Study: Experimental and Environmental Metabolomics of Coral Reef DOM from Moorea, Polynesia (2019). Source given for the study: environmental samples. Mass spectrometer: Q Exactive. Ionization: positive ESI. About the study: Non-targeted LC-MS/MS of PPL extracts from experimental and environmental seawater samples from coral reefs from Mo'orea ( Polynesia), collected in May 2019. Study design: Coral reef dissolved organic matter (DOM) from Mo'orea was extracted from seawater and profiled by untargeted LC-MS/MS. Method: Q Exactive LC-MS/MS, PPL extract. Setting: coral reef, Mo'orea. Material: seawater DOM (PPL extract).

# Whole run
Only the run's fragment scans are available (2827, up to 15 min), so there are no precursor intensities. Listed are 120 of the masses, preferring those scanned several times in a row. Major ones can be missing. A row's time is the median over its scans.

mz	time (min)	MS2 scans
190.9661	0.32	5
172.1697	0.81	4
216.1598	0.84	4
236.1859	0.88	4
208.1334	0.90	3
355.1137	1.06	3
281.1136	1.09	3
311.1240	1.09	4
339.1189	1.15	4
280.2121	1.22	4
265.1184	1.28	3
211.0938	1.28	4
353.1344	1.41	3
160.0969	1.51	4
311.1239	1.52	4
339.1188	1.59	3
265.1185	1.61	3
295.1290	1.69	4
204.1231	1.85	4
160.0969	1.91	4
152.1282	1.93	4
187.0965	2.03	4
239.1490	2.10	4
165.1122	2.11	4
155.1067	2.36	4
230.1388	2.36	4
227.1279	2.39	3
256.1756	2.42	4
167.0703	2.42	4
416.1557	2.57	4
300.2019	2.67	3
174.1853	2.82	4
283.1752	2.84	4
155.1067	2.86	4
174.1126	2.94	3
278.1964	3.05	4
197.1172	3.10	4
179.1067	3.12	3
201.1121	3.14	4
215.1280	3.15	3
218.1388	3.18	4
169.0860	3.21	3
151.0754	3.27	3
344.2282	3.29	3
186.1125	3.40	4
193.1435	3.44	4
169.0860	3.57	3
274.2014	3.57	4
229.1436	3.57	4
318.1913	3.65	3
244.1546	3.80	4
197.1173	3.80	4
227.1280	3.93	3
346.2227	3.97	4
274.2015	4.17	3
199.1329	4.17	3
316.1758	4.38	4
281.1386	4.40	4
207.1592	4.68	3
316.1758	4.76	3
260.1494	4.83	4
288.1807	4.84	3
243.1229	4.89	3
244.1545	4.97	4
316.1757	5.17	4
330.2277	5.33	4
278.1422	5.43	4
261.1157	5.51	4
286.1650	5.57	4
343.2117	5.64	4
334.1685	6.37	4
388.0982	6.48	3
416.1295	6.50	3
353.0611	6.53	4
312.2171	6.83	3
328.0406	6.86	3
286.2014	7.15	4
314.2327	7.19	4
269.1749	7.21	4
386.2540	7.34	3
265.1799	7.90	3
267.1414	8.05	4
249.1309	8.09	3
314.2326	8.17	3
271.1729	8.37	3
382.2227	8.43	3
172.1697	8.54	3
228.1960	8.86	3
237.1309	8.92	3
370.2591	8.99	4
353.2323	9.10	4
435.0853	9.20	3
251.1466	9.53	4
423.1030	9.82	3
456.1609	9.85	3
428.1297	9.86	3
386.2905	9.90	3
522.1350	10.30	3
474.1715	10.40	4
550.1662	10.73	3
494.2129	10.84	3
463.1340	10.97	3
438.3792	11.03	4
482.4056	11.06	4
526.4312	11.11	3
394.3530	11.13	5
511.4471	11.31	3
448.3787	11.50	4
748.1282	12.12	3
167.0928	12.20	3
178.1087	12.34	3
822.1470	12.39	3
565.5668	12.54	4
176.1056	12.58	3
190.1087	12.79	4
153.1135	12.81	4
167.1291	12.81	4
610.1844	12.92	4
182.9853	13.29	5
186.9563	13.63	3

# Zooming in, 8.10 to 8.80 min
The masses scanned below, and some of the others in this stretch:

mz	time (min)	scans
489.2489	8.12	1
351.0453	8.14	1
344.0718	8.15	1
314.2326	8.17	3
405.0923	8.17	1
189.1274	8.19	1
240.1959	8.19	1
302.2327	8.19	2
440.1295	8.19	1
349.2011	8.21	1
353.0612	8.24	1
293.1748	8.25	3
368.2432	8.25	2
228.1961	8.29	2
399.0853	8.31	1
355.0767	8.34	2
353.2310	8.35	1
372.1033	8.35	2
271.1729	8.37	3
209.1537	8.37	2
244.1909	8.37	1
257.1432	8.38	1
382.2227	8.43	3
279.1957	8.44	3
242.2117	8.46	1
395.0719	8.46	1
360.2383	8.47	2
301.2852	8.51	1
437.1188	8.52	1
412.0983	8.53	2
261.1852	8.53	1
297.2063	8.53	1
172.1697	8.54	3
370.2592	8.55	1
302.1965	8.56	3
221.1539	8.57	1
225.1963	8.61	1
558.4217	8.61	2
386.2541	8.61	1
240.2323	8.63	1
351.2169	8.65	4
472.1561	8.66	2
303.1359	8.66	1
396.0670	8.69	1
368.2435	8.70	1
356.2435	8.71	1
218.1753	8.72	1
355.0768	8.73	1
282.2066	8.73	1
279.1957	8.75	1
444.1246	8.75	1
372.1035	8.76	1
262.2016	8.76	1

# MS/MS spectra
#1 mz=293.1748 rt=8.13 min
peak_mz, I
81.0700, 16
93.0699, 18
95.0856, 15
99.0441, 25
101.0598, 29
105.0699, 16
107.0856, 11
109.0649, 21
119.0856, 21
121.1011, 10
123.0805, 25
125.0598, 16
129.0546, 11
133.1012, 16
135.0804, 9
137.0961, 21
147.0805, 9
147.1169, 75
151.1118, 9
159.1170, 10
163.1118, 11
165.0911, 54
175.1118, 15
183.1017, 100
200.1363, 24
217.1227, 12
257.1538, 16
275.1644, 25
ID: Composition C17H25O4+; not identified further. Estimated probability 1.00.

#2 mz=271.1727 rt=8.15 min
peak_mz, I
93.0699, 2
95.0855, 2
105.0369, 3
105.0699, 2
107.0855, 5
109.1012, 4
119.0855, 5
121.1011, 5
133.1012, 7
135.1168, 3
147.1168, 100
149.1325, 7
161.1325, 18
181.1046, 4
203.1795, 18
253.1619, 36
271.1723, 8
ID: Composition C15H27O2S+; not identified further. Estimated probability 0.91.

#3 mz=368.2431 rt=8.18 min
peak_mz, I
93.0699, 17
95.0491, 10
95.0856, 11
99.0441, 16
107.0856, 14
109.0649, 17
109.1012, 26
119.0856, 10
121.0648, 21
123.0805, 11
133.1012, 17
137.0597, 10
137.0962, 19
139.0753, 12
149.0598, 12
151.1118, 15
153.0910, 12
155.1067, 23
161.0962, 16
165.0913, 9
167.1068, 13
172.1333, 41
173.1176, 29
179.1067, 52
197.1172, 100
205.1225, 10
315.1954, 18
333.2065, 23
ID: Composition C20H34NO5+; not identified further. Estimated probability 1.00.

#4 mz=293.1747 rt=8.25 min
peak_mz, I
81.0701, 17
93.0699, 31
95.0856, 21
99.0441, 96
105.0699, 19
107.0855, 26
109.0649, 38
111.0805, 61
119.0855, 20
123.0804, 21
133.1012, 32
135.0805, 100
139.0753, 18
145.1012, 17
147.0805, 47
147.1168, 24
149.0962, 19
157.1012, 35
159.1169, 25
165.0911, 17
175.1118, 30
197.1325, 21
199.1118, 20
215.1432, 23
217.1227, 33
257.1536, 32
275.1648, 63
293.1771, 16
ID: Composition C17H25O4+; not identified further. Estimated probability 1.00.

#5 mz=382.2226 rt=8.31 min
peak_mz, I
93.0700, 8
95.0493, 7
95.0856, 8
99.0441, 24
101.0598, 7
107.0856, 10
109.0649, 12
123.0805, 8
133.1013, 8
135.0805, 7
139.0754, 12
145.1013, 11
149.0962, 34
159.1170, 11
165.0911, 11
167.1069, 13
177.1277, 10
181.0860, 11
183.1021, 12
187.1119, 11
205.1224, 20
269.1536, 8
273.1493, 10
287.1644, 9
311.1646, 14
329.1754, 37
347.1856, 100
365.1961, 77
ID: C20H32NO6+; most likely C20H28O6 as [M+NH4]+. No structure assigned. Estimated probability 0.99.

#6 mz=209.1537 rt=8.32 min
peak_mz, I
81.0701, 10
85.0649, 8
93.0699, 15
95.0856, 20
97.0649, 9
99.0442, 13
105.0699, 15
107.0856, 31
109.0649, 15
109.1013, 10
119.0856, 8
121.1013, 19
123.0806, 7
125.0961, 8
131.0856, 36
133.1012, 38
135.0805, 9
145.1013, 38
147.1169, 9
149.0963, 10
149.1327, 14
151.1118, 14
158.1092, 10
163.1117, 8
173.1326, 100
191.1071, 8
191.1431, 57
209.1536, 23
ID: Composition C13H21O2+; not identified further. Estimated probability 1.00.

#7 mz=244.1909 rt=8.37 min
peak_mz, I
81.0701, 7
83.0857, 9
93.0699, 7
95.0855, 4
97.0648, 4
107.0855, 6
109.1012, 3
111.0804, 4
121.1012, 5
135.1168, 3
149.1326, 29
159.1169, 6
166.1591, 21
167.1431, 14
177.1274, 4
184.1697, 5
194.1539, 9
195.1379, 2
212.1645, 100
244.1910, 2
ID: C13H26NO3+; most likely C13H25NO3 as [M+H]+. No structure assigned. Estimated probability 1.00.

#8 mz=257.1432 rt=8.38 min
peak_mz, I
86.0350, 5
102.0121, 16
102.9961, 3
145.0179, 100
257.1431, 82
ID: C11H21N4OS+; most likely C11H20N4OS as [M+H]+. No structure assigned. Estimated probability 0.99.

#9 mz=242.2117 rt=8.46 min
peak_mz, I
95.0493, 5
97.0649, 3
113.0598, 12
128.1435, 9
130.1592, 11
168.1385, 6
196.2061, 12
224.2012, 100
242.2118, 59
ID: C14H28NO2+; most likely C14H27NO2 as [M+H]+. No structure assigned. Estimated probability 0.99.

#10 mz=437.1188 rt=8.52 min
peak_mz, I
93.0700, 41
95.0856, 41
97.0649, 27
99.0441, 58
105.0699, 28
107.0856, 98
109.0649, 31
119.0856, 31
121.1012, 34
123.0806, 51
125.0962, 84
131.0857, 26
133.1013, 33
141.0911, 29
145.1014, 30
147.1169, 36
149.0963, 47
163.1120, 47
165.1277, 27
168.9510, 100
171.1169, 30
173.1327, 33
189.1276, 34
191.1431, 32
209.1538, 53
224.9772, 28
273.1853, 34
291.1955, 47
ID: By mass alone: 163.1120 C11H15O+, 125.0962 C8H13O+, 107.0856 C8H11+, 99.0441 C5H7O2+, 95.0856 C7H11+.

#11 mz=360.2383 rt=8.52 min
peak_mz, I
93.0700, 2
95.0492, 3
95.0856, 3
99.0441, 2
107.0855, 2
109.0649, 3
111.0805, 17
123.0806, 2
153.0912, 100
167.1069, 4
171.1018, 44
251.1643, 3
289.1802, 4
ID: Tentative composition C18H34NO6+. Estimated probability 0.86.

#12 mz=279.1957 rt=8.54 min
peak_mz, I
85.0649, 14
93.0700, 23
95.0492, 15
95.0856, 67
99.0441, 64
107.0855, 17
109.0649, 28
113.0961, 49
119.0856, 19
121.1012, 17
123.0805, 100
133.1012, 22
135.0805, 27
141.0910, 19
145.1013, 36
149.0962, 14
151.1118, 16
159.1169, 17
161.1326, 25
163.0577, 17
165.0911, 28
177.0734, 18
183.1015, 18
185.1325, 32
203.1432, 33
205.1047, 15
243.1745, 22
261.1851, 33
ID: Composition C17H27O3+; not identified further. Estimated probability 1.00.

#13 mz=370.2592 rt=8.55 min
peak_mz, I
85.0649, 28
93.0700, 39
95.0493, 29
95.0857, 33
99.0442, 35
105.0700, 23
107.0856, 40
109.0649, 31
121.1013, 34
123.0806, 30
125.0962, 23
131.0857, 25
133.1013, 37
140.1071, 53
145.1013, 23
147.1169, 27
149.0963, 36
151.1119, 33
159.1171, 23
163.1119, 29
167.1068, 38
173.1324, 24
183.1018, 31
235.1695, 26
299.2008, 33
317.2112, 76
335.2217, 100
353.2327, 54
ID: Composition C20H36NO5+; not identified further. Estimated probability 1.00.

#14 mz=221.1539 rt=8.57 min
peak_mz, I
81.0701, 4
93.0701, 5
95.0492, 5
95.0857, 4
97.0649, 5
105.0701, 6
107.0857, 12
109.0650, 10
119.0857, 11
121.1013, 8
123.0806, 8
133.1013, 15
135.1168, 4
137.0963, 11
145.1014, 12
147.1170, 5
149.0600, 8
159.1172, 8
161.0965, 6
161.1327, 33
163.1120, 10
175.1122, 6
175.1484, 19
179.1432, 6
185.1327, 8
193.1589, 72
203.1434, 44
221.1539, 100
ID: Composition C14H21O2+; not identified further. Estimated probability 1.00.

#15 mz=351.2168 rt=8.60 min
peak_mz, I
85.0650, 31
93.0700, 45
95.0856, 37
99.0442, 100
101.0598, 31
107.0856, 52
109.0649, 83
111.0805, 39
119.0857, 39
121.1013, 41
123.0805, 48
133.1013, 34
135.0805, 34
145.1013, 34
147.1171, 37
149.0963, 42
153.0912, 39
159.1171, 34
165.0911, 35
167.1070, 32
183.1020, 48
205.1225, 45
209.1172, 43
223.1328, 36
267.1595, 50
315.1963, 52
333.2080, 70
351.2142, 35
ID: Mass differences fit 2 H2O to 315.1963. C20H31O5+; most likely C20H30O5 as [M+H]+. No structure assigned. Estimated probability 0.72.

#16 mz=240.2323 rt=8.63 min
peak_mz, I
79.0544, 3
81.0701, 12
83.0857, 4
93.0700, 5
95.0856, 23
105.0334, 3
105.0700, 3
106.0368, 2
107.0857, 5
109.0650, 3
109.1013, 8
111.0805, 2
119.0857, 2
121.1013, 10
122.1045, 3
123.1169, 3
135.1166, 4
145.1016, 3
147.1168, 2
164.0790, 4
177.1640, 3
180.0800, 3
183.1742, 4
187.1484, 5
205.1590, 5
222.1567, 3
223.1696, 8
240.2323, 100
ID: Composition C15H30NO+; not identified further. Estimated probability 0.99.

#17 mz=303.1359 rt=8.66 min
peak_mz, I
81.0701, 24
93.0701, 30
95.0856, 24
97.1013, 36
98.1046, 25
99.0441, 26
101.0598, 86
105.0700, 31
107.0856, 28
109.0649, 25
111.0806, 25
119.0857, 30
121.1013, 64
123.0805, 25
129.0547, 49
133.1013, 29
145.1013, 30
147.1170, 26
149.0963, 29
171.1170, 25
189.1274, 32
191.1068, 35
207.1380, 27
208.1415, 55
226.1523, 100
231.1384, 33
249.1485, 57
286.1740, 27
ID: Tentative composition C15H24ClO4+. This ion alone may not settle the call. Estimated probability 0.82.

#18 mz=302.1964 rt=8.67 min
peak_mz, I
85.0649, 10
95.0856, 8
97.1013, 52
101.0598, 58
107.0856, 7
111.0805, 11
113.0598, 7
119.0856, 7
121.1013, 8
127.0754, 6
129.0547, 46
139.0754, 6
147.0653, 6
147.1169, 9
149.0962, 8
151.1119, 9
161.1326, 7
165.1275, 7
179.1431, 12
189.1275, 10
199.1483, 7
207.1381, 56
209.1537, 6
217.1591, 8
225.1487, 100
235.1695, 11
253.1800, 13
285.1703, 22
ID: C15H28NO5+; most likely C15H24O5 as [M+NH4]+. No structure assigned. Estimated probability 0.99.

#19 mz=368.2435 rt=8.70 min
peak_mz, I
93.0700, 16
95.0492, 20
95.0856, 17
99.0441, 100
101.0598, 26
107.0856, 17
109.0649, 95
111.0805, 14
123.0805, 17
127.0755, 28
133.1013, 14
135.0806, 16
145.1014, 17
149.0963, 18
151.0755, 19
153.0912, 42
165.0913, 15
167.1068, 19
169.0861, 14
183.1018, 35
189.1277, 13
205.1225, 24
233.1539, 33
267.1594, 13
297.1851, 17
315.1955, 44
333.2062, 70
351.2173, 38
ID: C20H34NO5+; most likely C20H30O5 as [M+NH4]+. No structure assigned. Estimated probability 0.98.

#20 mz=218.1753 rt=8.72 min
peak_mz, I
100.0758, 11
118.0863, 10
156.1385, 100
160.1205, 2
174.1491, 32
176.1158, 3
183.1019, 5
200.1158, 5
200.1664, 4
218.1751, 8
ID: Composition C11H24NO3+; not identified further. Estimated probability 1.00.

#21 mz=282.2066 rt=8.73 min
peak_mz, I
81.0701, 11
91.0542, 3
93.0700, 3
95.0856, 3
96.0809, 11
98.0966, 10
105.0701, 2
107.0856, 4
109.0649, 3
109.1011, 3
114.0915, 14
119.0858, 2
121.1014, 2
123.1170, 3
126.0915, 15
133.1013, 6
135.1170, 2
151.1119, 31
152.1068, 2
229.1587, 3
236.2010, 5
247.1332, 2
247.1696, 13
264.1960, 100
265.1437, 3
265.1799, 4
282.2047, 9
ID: Composition C16H28NO3+; not identified further. Estimated probability 1.00.

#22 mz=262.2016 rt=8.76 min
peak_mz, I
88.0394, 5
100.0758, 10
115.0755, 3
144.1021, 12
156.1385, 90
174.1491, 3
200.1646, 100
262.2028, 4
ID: Composition C13H28NO4+; not identified further. Estimated probability 0.99. Class: Carboxylic acids and derivatives.

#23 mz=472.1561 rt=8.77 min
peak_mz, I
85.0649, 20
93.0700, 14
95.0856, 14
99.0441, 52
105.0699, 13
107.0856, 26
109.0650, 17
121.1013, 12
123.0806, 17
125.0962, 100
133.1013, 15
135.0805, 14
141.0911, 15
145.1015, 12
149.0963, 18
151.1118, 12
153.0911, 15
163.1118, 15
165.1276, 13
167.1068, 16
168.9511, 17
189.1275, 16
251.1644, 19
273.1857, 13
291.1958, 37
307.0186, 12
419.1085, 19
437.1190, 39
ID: Mass differences fit H2O + NH3 to 437.1190. By mass alone: 125.0962 C8H13O+, 109.0650 C7H9O+, 107.0856 C8H11+, 99.0441 C5H7O2+, 85.0649 C5H9O+. Tentative formulas, best first: C19H26N3O11+ 0.53. If right, neutral C19H25N3O11, [M+H]+.

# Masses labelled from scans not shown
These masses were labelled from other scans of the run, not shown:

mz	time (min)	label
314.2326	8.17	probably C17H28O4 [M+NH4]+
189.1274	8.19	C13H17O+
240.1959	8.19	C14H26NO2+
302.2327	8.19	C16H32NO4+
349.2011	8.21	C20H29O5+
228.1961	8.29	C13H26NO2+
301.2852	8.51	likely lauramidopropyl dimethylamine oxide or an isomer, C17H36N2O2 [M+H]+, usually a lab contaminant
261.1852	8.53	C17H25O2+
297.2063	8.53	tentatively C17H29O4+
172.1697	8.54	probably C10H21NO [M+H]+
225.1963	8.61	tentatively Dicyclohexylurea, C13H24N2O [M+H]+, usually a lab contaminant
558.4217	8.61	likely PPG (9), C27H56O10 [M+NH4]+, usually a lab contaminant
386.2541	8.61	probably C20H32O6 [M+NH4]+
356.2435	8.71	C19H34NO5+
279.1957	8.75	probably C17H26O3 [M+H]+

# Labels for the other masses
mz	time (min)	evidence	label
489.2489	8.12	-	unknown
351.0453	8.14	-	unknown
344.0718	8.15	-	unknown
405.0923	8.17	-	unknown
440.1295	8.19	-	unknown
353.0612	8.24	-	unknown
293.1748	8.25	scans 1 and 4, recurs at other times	C17H25O4+ (perhaps background, or a peak's tail)
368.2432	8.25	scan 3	C20H34NO5+
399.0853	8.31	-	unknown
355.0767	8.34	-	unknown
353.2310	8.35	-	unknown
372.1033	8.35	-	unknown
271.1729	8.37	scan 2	C15H27O2S+
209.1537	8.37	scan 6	C13H21O2+
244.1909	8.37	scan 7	probably C13H25NO3 [M+H]+
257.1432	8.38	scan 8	probably C11H20N4OS [M+H]+
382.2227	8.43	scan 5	probably C20H28O6 [M+NH4]+
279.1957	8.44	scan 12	C17H27O3+
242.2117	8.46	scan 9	probably C14H27NO2 [M+H]+
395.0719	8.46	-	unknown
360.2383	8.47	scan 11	tentatively C18H34NO6+
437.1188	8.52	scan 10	unknown
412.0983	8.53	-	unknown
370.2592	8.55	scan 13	C20H36NO5+
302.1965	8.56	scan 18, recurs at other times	probably C15H24O5 [M+NH4]+ (perhaps background, or a peak's tail)
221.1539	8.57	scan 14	C14H21O2+
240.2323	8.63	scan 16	C15H30NO+
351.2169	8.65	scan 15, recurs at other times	probably C20H30O5 [M+H]+ (perhaps background, or a peak's tail)
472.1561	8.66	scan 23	unknown
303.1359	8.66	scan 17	tentatively C15H24ClO4+
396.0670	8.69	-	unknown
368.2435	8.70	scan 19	probably C20H30O5 [M+NH4]+
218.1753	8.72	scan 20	C11H24NO3+
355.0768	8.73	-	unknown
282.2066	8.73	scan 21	C16H28NO3+
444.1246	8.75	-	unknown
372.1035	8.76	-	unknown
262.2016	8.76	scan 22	C13H28NO4+